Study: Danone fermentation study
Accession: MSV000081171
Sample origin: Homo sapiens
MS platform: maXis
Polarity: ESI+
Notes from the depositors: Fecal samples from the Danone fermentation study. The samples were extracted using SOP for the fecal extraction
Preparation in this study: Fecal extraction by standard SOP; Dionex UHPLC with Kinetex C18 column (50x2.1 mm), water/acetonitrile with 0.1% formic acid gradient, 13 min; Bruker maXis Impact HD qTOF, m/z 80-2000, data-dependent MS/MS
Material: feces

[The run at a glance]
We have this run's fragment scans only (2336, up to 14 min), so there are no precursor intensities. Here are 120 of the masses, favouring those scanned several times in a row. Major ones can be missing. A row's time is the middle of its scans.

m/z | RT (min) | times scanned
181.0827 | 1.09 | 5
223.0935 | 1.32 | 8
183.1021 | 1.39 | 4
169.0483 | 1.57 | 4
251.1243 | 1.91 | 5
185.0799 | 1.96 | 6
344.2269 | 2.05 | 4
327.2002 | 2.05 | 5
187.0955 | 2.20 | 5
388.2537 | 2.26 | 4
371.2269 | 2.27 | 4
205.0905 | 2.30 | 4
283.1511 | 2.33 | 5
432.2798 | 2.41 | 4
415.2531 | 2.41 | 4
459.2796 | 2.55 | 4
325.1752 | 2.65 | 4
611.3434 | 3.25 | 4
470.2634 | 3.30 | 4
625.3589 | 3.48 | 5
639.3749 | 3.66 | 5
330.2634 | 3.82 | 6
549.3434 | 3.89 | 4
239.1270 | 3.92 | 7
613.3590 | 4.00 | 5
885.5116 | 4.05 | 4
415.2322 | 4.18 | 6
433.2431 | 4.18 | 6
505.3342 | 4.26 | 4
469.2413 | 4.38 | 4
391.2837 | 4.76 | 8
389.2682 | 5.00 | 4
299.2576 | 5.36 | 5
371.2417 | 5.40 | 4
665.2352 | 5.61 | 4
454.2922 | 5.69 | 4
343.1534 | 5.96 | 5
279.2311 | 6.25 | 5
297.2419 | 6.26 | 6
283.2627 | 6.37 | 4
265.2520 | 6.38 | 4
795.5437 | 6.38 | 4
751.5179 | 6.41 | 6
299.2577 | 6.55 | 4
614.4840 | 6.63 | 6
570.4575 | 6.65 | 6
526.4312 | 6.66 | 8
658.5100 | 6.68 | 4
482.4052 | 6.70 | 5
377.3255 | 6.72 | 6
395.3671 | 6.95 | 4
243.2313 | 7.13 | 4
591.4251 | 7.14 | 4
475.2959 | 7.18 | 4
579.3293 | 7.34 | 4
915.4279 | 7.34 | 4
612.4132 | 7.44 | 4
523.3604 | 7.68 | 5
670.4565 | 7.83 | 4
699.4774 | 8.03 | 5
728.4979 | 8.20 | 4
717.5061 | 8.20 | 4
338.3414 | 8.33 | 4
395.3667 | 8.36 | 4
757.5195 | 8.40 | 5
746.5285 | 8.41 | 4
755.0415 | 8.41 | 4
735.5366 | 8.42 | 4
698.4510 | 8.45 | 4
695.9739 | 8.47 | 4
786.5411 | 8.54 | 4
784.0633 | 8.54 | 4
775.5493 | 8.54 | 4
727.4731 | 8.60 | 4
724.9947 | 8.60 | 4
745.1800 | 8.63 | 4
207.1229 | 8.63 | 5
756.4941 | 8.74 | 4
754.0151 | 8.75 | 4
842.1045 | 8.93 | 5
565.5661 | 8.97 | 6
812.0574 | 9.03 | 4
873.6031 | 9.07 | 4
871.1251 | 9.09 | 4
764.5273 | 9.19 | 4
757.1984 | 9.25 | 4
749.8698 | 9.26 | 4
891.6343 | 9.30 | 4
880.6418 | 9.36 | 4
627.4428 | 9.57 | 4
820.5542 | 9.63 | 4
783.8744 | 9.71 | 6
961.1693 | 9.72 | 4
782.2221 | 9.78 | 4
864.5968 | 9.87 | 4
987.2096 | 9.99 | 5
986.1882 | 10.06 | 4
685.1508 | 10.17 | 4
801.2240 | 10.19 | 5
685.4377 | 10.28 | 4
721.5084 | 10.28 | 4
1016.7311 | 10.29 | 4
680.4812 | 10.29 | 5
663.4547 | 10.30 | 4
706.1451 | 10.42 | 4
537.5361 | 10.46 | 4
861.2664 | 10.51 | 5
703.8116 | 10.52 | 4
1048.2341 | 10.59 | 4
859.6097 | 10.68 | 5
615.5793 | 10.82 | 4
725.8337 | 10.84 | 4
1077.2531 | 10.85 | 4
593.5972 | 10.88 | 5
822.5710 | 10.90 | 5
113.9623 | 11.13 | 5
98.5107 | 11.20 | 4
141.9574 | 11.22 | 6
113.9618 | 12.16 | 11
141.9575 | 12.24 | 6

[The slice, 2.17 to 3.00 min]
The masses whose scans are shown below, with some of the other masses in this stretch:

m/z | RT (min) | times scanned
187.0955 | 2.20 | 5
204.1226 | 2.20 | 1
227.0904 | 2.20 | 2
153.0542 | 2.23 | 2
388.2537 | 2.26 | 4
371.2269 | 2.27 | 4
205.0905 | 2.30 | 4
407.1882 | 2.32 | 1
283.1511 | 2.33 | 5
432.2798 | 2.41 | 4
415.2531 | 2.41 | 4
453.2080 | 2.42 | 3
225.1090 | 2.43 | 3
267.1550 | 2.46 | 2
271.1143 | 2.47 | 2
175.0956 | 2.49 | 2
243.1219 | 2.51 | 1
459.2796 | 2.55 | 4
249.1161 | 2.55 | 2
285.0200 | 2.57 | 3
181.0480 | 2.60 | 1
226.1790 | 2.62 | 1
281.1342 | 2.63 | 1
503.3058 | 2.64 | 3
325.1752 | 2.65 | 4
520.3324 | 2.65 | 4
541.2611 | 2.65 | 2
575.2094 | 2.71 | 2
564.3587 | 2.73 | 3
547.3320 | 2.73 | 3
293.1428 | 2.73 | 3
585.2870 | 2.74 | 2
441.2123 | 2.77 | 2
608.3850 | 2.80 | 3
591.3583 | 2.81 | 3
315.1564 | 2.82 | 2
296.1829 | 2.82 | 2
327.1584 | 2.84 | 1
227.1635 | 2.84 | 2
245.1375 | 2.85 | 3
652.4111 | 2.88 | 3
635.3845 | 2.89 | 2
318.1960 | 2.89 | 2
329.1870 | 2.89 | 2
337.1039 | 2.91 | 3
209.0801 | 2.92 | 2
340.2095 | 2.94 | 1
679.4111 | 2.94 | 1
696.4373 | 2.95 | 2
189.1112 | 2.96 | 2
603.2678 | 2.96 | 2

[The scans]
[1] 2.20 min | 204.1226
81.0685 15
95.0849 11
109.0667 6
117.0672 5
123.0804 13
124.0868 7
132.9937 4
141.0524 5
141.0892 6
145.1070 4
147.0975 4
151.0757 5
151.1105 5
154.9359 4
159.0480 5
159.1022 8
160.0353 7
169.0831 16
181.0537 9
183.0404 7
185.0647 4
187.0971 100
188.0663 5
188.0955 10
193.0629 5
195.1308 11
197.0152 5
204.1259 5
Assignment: The ion is C9H18NO4+. Another ion of the same compound would help confirm this.

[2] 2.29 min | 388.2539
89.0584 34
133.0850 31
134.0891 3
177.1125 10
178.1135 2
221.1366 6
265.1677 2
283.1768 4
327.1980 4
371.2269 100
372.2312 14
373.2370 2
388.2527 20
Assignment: Octaethylene glycol, OCCOCCOCCOCCOCCOCCOCCOCCO; C16H34O9, [M+NH4]+. No standard was run. Likely class: Organooxygen compounds.
Peaks: 89.0584 = C4H9O2+ from *CCOCCO | 133.0850 = C6H13O3+ from *CCOCCOCCO | 371.2269 = C16H35O9+ (loss of NH3) | 388.2527 = precursor
Possible structures for C16H34O9 [M+NH4]+ (probability): Octaethylene glycol, OCCOCCOCCOCCOCCOCCOCCOCCO (91%) | none of these (9%)

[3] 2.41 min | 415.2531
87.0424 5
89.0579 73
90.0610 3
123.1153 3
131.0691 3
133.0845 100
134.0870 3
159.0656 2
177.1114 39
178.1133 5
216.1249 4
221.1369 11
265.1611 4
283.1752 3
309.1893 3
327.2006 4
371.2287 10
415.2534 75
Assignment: C18H38O10, seen as [M+H]+. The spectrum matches Nonaethylene glycol, OCCOCCOCCOCCOCCOCCOCCOCCOCCO (MSI level 2). Stereochemistry is not determined.
Peaks: 131.0691 = C6H11O3+ | 133.0845 = C6H13O3+ from *CCOCCOCCO | 177.1114 = C8H17O4+ from *CCOCCOCCOCCO | 221.1369 = C10H21O5+ from *CCOCCOCCOCCOCCO | 309.1893 = C14H29O7+ from *CCOCCOCCOCCOCCOCCOCCO | 327.2006 = C14H31O8+ from *OCCOCCOCCOCCOCCOCCOCCO | 415.2534 = precursor

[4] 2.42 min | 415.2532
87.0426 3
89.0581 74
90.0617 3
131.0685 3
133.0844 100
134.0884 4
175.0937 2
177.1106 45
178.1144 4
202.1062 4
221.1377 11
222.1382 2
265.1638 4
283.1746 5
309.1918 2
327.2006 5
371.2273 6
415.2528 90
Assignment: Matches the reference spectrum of Nonaethylene glycol. Formula C18H38O10, ion [M+H]+, structure OCCOCCOCCOCCOCCOCCOCCOCCOCCO.
Peaks: 87.0426 = C4H7O2+ | 89.0581 = C4H9O2+ from *CCOCCO | 131.0685 = C6H11O3+ | 133.0844 = C6H13O3+ from *CCOCCOCCO | 177.1106 = C8H17O4+ from *CCOCCOCCOCCO | 221.1377 = C10H21O5+ from *CCOCCOCCOCCOCCO | 265.1638 = C12H25O6+ from *CCOCCOCCOCCOCCOCCO | 283.1746 = C12H27O7+ from *OCCOCCOCCOCCOCCOCCO | 327.2006 = C14H31O8+ from *OCCOCCOCCOCCOCCOCCOCCO | 371.2273 = C16H35O9+ (loss of C2H4O) | 415.2528 = precursor

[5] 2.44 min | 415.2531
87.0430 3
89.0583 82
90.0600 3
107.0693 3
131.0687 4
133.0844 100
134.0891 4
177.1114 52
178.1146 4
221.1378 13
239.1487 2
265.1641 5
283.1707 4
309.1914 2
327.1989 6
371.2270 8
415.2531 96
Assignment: [M+H]+ of Nonaethylene glycol (C18H38O10); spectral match. OCCOCCOCCOCCOCCOCCOCCOCCOCCO.
Peaks: 87.0430 = C4H7O2+ | 89.0583 = C4H9O2+ from *CCOCCO | 107.0693 = C4H11O3+ from *OCCOCCO | 131.0687 = C6H11O3+ | 133.0844 = C6H13O3+ from *CCOCCOCCO | 177.1114 = C8H17O4+ from *CCOCCOCCOCCO | 221.1378 = C10H21O5+ from *CCOCCOCCOCCOCCO | 239.1487 = C10H23O6+ from *OCCOCCOCCOCCOCCO | 265.1641 = C12H25O6+ from *CCOCCOCCOCCOCCOCCO | 327.1989 = C14H31O8+ from *OCCOCCOCCOCCOCCOCCOCCO | 371.2270 = C16H35O9+ (loss of C2H4O) | 415.2531 = precursor

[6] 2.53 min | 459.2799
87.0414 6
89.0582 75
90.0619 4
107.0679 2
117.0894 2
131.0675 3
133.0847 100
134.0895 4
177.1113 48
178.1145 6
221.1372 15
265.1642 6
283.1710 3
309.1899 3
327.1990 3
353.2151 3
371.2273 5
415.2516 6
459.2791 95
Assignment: Level 2: decaethylene glycol | C20H42O11 | [M+H]+ | OCCOCCOCCOCCOCCOCCOCCOCCOCCOCCO A positional isomer or stereoisomer could give the same spectrum. Compound class: Organic oxygen compounds > Organooxygen compounds.
Peaks: 89.0582 = C4H9O2+ from *CCOCCO | 117.0894 = C6H13O2+ | 133.0847 = C6H13O3+ from *CCOCCOCCO | 177.1113 = C8H17O4+ from *CCOCCOCCOCCO | 221.1372 = C10H21O5+ from *CCOCCOCCOCCOCCO | 265.1642 = C12H25O6+ from *CCOCCOCCOCCOCCOCCO | 309.1899 = C14H29O7+ from *CCOCCOCCOCCOCCOCCOCCO | 327.1990 = C14H31O8+ from *OCCOCCOCCOCCOCCOCCOCCO | 353.2151 = C16H33O8+ from *CCOCCOCCOCCOCCOCCOCCOCCO | 371.2273 = C16H35O9+ from *OCCOCCOCCOCCOCCOCCOCCOCCO | 415.2516 = C18H39O10+ (loss of C2H4O) | 459.2791 = precursor

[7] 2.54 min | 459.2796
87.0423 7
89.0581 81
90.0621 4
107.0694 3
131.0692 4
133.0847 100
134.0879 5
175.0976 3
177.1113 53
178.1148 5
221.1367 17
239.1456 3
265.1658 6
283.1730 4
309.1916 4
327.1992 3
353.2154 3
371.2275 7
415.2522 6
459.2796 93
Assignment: decaethylene glycol, C20H42O11, [M+H]+, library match (level 2). SMILES OCCOCCOCCOCCOCCOCCOCCOCCOCCOCCO. Class: Organooxygen compounds.
Peaks: 107.0694 = C4H11O3+ from *OCCOCCO | 131.0692 = C6H11O3+ | 133.0847 = C6H13O3+ from *CCOCCOCCO | 177.1113 = C8H17O4+ from *CCOCCOCCOCCO | 221.1367 = C10H21O5+ from *CCOCCOCCOCCOCCO | 283.1730 = C12H27O7+ from *OCCOCCOCCOCCOCCOCCO | 327.1992 = C14H31O8+ from *OCCOCCOCCOCCOCCOCCOCCO | 353.2154 = C16H33O8+ from *CCOCCOCCOCCOCCOCCOCCOCCO | 415.2522 = C18H39O10+ (loss of C2H4O) | 459.2796 = precursor

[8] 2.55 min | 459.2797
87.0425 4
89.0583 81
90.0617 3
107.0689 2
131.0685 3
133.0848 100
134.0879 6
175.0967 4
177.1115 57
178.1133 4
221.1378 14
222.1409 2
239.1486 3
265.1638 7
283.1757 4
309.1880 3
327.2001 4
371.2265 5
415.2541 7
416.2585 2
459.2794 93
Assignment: Putatively decaethylene glycol (C20H42O11, [M+H]+): OCCOCCOCCOCCOCCOCCOCCOCCOCCOCCO.
Peaks: 87.0425 = C4H7O2+ | 89.0583 = C4H9O2+ from *CCOCCO | 107.0689 = C4H11O3+ from *OCCOCCO | 131.0685 = C6H11O3+ | 133.0848 = C6H13O3+ from *CCOCCOCCO | 177.1115 = C8H17O4+ from *CCOCCOCCOCCO | 221.1378 = C10H21O5+ from *CCOCCOCCOCCOCCO | 239.1486 = C10H23O6+ from *OCCOCCOCCOCCOCCO | 265.1638 = C12H25O6+ from *CCOCCOCCOCCOCCOCCO | 309.1880 = C14H29O7+ from *CCOCCOCCOCCOCCOCCOCCO | 327.2001 = C14H31O8+ from *OCCOCCOCCOCCOCCOCCOCCO | 371.2265 = C16H35O9+ from *OCCOCCOCCOCCOCCOCCOCCOCCO | 459.2794 = precursor

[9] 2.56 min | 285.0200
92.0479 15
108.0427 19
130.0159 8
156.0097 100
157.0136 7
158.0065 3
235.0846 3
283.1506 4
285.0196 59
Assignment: Level 2: Sulfachloropyridazine | C10H9ClN4O2S | [M+H]+ | Nc1ccc(S(=O)(=O)Nc2ccc(Cl)nn2)cc1 The isomer Sulfaclozine (Nc1ccc(S(=O)(=O)Nc2cncc(Cl)n2)cc1) fits about as well.
Peaks: 108.0427 = C4H4N4+• | 130.0159 = C4H5ClN3+ | 156.0097 = C6H6NO2S+ | 285.0196 = precursor

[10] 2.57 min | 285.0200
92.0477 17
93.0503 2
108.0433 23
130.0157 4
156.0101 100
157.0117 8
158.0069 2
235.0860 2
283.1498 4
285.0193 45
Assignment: [M+H]+, C10H9ClN4O2S, Nc1ccc(S(=O)(=O)Nc2ccc(Cl)nn2)cc1, Sulfachloropyridazine [level 2] The isomer Sulfaclozine (Nc1ccc(S(=O)(=O)Nc2cncc(Cl)n2)cc1) fits about as well.
Peaks: 108.0433 = C6H6NO+ | 130.0157 = C4H5ClN3+ | 156.0101 = C6H6NO2S+ | 285.0193 = precursor

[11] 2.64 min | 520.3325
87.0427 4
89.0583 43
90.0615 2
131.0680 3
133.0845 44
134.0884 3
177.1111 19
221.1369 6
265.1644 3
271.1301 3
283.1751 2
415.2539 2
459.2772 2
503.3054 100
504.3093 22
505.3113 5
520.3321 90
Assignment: [M+NH4]+ of C22H46O12. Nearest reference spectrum undecaethylene glycol, OCCOCCOCCOCCOCCOCCOCCOCCOCCOCCOCCO; the fit is partial, so an isomer is as likely. Compound class: Organic oxygen compounds / Organooxygen compounds.
Peaks: 87.0427 = C4H7O2+ | 89.0583 = C4H9O2+ | 133.0845 = C6H13O3+ | 177.1111 = C8H17O4+ | 221.1369 = C10H21O5+ | 271.1301 = C17H19O3+ | 503.3054 = C22H47O12+ (loss of NH3) | 520.3321 = precursor

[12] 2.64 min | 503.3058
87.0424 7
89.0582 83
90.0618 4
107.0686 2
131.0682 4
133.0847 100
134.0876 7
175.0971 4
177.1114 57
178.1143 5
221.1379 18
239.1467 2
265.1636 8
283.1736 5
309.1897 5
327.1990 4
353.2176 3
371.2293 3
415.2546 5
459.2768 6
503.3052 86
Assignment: Appears at about the same time as scan 11, and together they fit one molecule, C22H46O12, as [M+NH4]+ there and [M+H]+ here. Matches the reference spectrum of undecaethylene glycol. Formula C22H46O12, ion [M+H]+, structure OCCOCCOCCOCCOCCOCCOCCOCCOCCOCCOCCO. Belongs to Organooxygen compounds.
Peaks: 89.0582 = C4H9O2+ from *CCOCCO | 107.0686 = C4H11O3+ from *OCCOCCO | 133.0847 = C6H13O3+ from *CCOCCOCCO | 177.1114 = C8H17O4+ from *CCOCCOCCOCCO | 221.1379 = C10H21O5+ from *CCOCCOCCOCCOCCO | 239.1467 = C10H23O6+ from *OCCOCCOCCOCCOCCO | 265.1636 = C12H25O6+ from *CCOCCOCCOCCOCCOCCO | 283.1736 = C12H27O7+ from *OCCOCCOCCOCCOCCOCCO | 327.1990 = C14H31O8+ from *OCCOCCOCCOCCOCCOCCOCCO | 503.3052 = precursor

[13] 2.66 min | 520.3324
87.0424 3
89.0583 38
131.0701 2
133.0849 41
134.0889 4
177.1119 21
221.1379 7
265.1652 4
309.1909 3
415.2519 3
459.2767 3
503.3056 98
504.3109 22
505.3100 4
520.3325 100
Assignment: Elutes with scan 12, and the two masses fit one molecule, C22H46O12, as [M+H]+ there and [M+NH4]+ here. C22H46O12, [M+NH4]+: undecaethylene glycol or an isomer (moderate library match). OCCOCCOCCOCCOCCOCCOCCOCCOCCOCCOCCO. Belongs to Organooxygen compounds.
Peaks: 89.0583 = C4H9O2+ | 131.0701 = C6H11O3+ | 133.0849 = C6H13O3+ | 177.1119 = C8H17O4+ | 221.1379 = C10H21O5+ | 503.3056 = C22H47O12+ (loss of NH3) | 520.3325 = precursor

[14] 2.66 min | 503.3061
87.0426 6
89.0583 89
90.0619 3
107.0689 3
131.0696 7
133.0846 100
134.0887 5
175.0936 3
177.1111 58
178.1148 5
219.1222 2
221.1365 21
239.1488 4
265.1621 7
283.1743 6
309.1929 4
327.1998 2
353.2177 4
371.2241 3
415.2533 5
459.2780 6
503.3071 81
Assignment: Elutes with scan 11, and the two masses fit one molecule, C22H46O12, as [M+NH4]+ there and [M+H]+ here. undecaethylene glycol, C22H46O12, [M+H]+, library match (level 2). SMILES OCCOCCOCCOCCOCCOCCOCCOCCOCCOCCOCCO Isomers are not excluded.
Peaks: 87.0426 = C4H7O2+ | 89.0583 = C4H9O2+ from *CCOCCO | 107.0689 = C4H11O3+ from *OCCOCCO | 131.0696 = C6H11O3+ | 133.0846 = C6H13O3+ from *CCOCCOCCO | 177.1111 = C8H17O4+ from *CCOCCOCCOCCO | 221.1365 = C10H21O5+ from *CCOCCOCCOCCOCCO | 239.1488 = C10H23O6+ from *OCCOCCOCCOCCOCCO | 265.1621 = C12H25O6+ from *CCOCCOCCOCCOCCOCCO | 283.1743 = C12H27O7+ from *OCCOCCOCCOCCOCCOCCO | 327.1998 = C14H31O8+ from *OCCOCCOCCOCCOCCOCCOCCO | 503.3071 = precursor

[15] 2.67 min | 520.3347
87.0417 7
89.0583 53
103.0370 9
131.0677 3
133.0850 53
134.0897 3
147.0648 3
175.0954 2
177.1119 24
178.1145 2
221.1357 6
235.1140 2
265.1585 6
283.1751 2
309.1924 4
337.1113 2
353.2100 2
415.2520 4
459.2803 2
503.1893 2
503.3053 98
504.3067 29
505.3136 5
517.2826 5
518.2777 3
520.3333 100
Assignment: Elutes with scan 12, and together they fit one molecule, C22H46O12, as [M+H]+ there and [M+NH4]+ here. That would make the ion C22H50NO12+.
Peaks: 89.0583 = C4H9O2+ | 133.0850 = C6H13O3+ | 175.0954 = C8H15O4+ | 177.1119 = C8H17O4+ | 221.1357 = C10H21O5+ | 503.3053 = C22H47O12+ (loss of NH3) | 520.3333 = precursor

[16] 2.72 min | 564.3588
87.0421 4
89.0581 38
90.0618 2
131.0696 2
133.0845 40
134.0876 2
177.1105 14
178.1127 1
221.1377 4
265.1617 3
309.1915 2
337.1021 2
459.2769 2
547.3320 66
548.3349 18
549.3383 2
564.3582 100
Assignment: dodecaethylene glycol, OCCOCCOCCOCCOCCOCCOCCOCCOCCOCCOCCOCCO; C24H50O13, [M+NH4]+. No standard was run. Likely class: Organooxygen compounds.
Peaks: 133.0845 = C6H13O3+ from *CCOCCOCCO | 177.1105 = C8H17O4+ from *CCOCCOCCOCCO | 221.1377 = C10H21O5+ from *CCOCCOCCOCCOCCO | 265.1617 = C12H25O6+ from *CCOCCOCCOCCOCCOCCO | 547.3320 = C24H51O13+ (loss of NH3) | 564.3582 = precursor
Possible structures for C24H50O13 [M+NH4]+ (probability): dodecaethylene glycol, OCCOCCOCCOCCOCCOCCOCCOCCOCCOCCOCCOCCO (97%) | none of these (3%)

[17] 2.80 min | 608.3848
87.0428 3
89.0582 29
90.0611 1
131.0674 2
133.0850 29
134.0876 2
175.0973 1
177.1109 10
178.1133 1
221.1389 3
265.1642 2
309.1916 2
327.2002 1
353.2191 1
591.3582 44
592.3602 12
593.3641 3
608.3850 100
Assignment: [M+NH4]+ of C26H54O14, probably HO-PEG13-OH, OCCOCCOCCOCCOCCOCCOCCOCCOCCOCCOCCOCCOCCO. Likely class: Organooxygen compounds.
Peaks: 87.0428 = C4H7O2+ | 89.0582 = C4H9O2+ from *CCOCCO | 133.0850 = C6H13O3+ from *CCOCCOCCO | 177.1109 = C8H17O4+ from *CCOCCOCCOCCO | 591.3582 = C26H55O14+ (loss of NH3) | 608.3850 = precursor
Possible structures for C26H54O14 [M+NH4]+ (probability): HO-PEG13-OH, OCCOCCOCCOCCOCCOCCOCCOCCOCCOCCOCCOCCOCCO (86%) | none of these (14%)

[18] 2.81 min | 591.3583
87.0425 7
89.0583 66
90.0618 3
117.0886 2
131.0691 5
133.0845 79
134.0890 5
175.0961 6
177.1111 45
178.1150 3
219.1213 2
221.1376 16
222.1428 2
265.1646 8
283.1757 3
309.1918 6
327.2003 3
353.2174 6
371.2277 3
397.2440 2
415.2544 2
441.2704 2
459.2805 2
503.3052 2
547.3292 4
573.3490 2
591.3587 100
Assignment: Elutes with scan 17, and the two masses fit one molecule, C26H54O14, as [M+NH4]+ there and [M+H]+ here. C26H54O14, [M+H]+: HO-PEG13-OH or an isomer (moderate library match). C(COCCOCCOCCOCCOCCOCCOCCO)OCCOCCOCCOCCOCCO.
Peaks: 89.0583 = C4H9O2+ | 131.0691 = C6H11O3+ | 133.0845 = C6H13O3+ | 175.0961 = C8H15O4+ | 177.1111 = C8H17O4+ | 221.1376 = C10H21O5+ | 591.3587 = precursor

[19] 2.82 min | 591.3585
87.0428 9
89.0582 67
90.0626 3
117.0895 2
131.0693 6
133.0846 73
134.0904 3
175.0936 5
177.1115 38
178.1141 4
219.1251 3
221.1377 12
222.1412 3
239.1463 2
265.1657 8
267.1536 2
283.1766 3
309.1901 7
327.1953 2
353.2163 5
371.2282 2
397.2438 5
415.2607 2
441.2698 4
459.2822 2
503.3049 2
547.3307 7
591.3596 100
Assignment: Elutes with scan 17, and the two masses fit one molecule, C26H54O14, as [M+NH4]+ there and [M+H]+ here. Tentative: HO-PEG13-OH (C26H54O14, [M+H]+), OCCOCCOCCOCCOCCOCCOCCOCCOCCOCCOCCOCCOCCO, or a close isomer.
Peaks: 87.0428 = C4H7O2+ | 89.0582 = C4H9O2+ | 117.0895 = C6H13O2+ | 131.0693 = C6H11O3+ | 133.0846 = C6H13O3+ | 177.1115 = C8H17O4+ | 221.1377 = C10H21O5+ | 591.3596 = precursor

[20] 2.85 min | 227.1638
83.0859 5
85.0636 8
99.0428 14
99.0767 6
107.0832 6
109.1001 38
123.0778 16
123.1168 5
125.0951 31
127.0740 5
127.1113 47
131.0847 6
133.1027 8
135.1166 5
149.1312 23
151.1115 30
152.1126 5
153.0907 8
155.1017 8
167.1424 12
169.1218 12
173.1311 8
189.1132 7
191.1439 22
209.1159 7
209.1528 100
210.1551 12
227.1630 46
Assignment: The ion is C13H23O3+.
Peaks: 83.0859 = C6H11+ | 85.0636 = C5H9O+ | 99.0428 = C5H7O2+ | 109.1001 = C8H13+ | 123.1168 = C9H15+ | 125.0951 = C8H13O+ | 127.0740 = C7H11O2+ | 127.1113 = C8H15O+ | 131.0847 = C10H11+ | 135.1166 = C10H15+ (loss of C3H8O3) | 149.1312 = C11H17+ (loss of C2H6O3) | 151.1115 = C10H15O+ (loss of C3H8O2) | 153.0907 = C9H13O2+ (loss of C4H10O) | 167.1424 = C11H19O+ (loss of C2H4O2) | 169.1218 = C10H17O2+ (loss of C3H6O) | 173.1311 = C13H17+ (loss of 3 H2O) | 209.1528 = C13H21O2+ (loss of H2O) | 227.1630 = precursor

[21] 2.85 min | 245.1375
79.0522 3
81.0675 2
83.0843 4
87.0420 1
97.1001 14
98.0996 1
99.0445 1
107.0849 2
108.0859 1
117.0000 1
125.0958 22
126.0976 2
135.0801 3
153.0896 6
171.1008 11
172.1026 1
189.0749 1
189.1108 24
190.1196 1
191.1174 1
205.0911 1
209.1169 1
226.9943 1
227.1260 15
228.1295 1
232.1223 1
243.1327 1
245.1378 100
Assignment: The ion is C12H21O5+.
Peaks: 83.0843 = C6H11+ | 97.1001 = C7H13+ | 107.0849 = C8H11+ | 125.0958 = C8H13O+ | 135.0801 = C9H11O+ | 153.0896 = C9H13O2+ (loss of C3H8O3) | 171.1008 = C9H15O3+ (loss of C3H6O2) | 189.0749 = C8H13O5+ (loss of C4H8) | 189.1108 = C9H17O4+ (loss of C3H4O) | 209.1169 = C12H17O3+ (loss of 2 H2O) | 227.1260 = C12H19O4+ (loss of H2O) | 245.1378 = precursor

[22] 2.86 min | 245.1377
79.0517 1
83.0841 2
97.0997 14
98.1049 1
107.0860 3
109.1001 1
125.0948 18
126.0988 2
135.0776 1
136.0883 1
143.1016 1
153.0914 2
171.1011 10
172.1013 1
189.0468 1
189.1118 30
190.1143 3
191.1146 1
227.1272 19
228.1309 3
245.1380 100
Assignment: The ion is C12H21O5+.
Peaks: 83.0841 = C6H11+ | 97.0997 = C7H13+ | 125.0948 = C8H13O+ | 171.1011 = C9H15O3+ (loss of C3H6O2) | 189.1118 = C9H17O4+ (loss of C3H4O) | 227.1272 = C12H19O4+ (loss of H2O) | 245.1380 = precursor

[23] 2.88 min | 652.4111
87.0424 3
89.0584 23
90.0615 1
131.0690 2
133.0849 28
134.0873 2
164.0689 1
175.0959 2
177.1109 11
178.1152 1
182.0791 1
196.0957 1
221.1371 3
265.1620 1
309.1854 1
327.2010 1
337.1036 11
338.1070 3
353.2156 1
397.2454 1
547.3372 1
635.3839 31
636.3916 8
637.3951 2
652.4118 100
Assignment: Level 4: C28H58O15 | [M+NH4]+.
Peaks: 89.0584 = C4H9O2+ | 131.0690 = C6H11O3+ | 133.0849 = C6H13O3+ | 175.0959 = C8H15O4+ | 177.1109 = C8H17O4+ | 182.0791 = C9H12NO3+ | 221.1371 = C10H21O5+ | 635.3839 = C28H59O15+ (loss of NH3) | 652.4118 = precursor

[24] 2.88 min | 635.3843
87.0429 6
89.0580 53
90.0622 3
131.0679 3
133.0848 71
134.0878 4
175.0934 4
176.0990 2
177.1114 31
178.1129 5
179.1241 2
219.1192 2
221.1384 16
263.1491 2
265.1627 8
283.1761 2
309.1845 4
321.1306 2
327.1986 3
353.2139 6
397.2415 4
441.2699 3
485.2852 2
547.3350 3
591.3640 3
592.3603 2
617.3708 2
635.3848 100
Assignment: Appears at about the same time as scan 23, and the two masses fit one molecule, C28H58O15, as [M+NH4]+ there and [M+H]+ here. [M+H]+ of C28H58O15, probably HO-PEG14-OH, OCCOCCOCCOCCOCCOCCOCCOCCOCCOCCOCCOCCOCCOCCO. A better scan would help confirm this.
Peaks: 87.0429 = C4H7O2+ | 133.0848 = C6H13O3+ from *CCOCCOCCO | 177.1114 = C8H17O4+ from *CCOCCOCCOCCO | 265.1627 = C12H25O6+ from *CCOCCOCCOCCOCCOCCO | 309.1845 = C21H25O2+ | 353.2139 = C16H33O8+ from *CCOCCOCCOCCOCCOCCOCCOCCO | 397.2415 = C18H37O9+ from *CCOCCOCCOCCOCCOCCOCCOCCOCCO | 635.3848 = precursor
Possible structures for C28H58O15 [M+H]+ (probability): HO-PEG14-OH, OCCOCCOCCOCCOCCOCCOCCOCCOCCOCCOCCOCCOCCOCCO (78%) | COC(COCCO)COCC(COCC(COCC(COCC(COCC(COCCO)OC)OC)OC)OC)OC (3%) | none of these (19%)

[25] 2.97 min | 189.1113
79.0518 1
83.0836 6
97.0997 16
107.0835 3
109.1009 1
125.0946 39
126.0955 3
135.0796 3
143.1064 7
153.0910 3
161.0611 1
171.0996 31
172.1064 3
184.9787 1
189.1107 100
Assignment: C9H16O4, seen as [M+H]+. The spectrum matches Azelaic acid, C(CCCCC(=O)O)CCC(=O)O (MSI level 2). Regioisomers cannot be ruled out by MS2. (Lipids and lipid-like molecules > Fatty Acyls).
Peaks: 97.0997 = C7H13+ (loss of C2H4O4) | 125.0946 = C8H13O+ (loss of CH2O2 + H2O) | 135.0796 = C9H11O+ (loss of 3 H2O) | 143.1064 = C8H15O2+ (loss of CH2O2) | 171.0996 = C9H15O3+ (loss of H2O) | 189.1107 = precursor

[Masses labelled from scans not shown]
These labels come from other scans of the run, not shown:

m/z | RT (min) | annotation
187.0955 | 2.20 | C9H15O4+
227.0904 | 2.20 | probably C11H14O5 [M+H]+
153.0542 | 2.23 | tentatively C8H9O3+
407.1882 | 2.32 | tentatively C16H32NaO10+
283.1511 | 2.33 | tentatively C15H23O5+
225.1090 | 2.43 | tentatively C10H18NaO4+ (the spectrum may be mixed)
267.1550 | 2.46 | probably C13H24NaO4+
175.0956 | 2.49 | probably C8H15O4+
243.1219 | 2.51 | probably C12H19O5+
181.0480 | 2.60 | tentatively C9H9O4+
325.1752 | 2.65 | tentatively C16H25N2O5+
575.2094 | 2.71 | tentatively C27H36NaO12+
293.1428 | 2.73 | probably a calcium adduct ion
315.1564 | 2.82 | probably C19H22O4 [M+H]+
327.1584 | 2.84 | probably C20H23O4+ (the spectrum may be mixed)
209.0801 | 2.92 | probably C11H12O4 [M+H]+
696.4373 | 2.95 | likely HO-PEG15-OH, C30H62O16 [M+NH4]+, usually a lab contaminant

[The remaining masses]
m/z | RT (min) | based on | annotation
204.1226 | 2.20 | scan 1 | probably C9H18NO4+
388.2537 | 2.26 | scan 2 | Octaethylene glycol, C16H34O9 [M+NH4]+, usually a lab contaminant
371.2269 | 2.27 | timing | probably [M+H]+ of the molecule that gives 388.2537 (Octaethylene glycol), usually a lab contaminant
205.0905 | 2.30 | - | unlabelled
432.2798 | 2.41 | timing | probably [M+NH4]+ of the molecule that gives 415.2531 (putatively Nonaethylene glycol), usually a lab contaminant
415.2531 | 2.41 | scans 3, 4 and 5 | putatively Nonaethylene glycol, C18H38O10 [M+H]+, usually a lab contaminant
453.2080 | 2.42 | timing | probably [M+K]+ of the molecule that gives 415.2531 (putatively Nonaethylene glycol), usually a lab contaminant
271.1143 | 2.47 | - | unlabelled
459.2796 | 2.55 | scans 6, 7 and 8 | putatively decaethylene glycol, C20H42O11 [M+H]+, usually a lab contaminant
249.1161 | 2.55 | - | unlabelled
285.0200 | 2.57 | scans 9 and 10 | putatively Sulfachloropyridazine or an isomer, C10H9ClN4O2S [M+H]+, often an added standard
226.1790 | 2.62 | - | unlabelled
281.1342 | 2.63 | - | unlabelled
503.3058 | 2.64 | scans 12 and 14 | putatively undecaethylene glycol, C22H46O12 [M+H]+, usually a lab contaminant
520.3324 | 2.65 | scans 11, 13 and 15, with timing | probably [M+NH4]+ of the molecule that gives 503.3058 (putatively undecaethylene glycol), usually a lab contaminant
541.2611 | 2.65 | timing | probably [M+K]+ of the molecule that gives 503.3058 (putatively undecaethylene glycol), usually a lab contaminant
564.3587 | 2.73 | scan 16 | dodecaethylene glycol, C24H50O13 [M+NH4]+, usually a lab contaminant
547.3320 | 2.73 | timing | probably [M+H]+ of the molecule that gives 564.3587 (dodecaethylene glycol), usually a lab contaminant
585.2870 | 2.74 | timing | probably [M+K]+ of the molecule that gives 564.3587 (dodecaethylene glycol), usually a lab contaminant
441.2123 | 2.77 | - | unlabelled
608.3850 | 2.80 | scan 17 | likely HO-PEG13-OH, C26H54O14 [M+NH4]+, usually a lab contaminant
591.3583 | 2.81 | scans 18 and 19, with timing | probably [M+H]+ of the molecule that gives 608.3850 (likely HO-PEG13-OH), usually a lab contaminant
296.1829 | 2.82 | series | probably a PEG-type polymer or detergent, in a series 44.026 Da apart in neutral mass
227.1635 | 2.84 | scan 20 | C13H23O3+
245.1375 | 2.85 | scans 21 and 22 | C12H21O5+
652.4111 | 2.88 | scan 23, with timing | probably [M+NH4]+ of the molecule that gives 635.3845 (likely HO-PEG14-OH), usually a lab contaminant
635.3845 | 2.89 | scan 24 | likely HO-PEG14-OH, C28H58O15 [M+H]+, usually a lab contaminant
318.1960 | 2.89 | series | probably a PEG-type polymer or detergent, in a series 44.026 Da apart in neutral mass
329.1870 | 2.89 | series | probably a PEG-type polymer or detergent, in a series 44.026 Da apart in neutral mass
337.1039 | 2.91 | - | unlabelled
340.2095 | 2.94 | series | probably a PEG-type polymer or detergent, in a series 44.026 Da apart in neutral mass
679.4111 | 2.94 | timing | probably [M+H]+ of the molecule that gives 696.4373 (likely HO-PEG15-OH), usually a lab contaminant
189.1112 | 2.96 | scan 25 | putatively Azelaic acid, C9H16O4 [M+H]+
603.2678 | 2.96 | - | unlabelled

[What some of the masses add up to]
- At 2.26 min, 2 masses probably come from one molecule, Octaethylene glycol (C16H34O9), usually a lab contaminant: 388.2537 [M+NH4]+ and 371.2269 [M+H]+.
- At 2.41 min, 3 masses probably come from one molecule, putatively Nonaethylene glycol (C18H38O10), usually a lab contaminant: 415.2531 [M+H]+, 432.2798 [M+NH4]+ and 453.2080 [M+K]+.
- At 2.64 min, 3 masses probably come from one molecule, putatively undecaethylene glycol (C22H46O12), usually a lab contaminant: 503.3058 [M+H]+, 520.3324 [M+NH4]+ and 541.2611 [M+K]+.
- At 2.73 min, 3 masses probably come from one molecule, dodecaethylene glycol (C24H50O13), usually a lab contaminant: 564.3587 [M+NH4]+, 547.3320 [M+H]+ and 585.2870 [M+K]+.
- At 2.80 min, 2 masses probably come from one molecule, likely HO-PEG13-OH (C26H54O14), usually a lab contaminant: 608.3850 [M+NH4]+ and 591.3583 [M+H]+.
- At 2.89 min, 2 masses probably come from one molecule, likely HO-PEG14-OH (C28H58O15), usually a lab contaminant: 635.3845 [M+H]+ and 652.4111 [M+NH4]+.
- At 2.95 min, 2 masses probably come from one molecule, likely HO-PEG15-OH (C30H62O16), usually a lab contaminant: 696.4373 [M+NH4]+ and 679.4111 [M+H]+.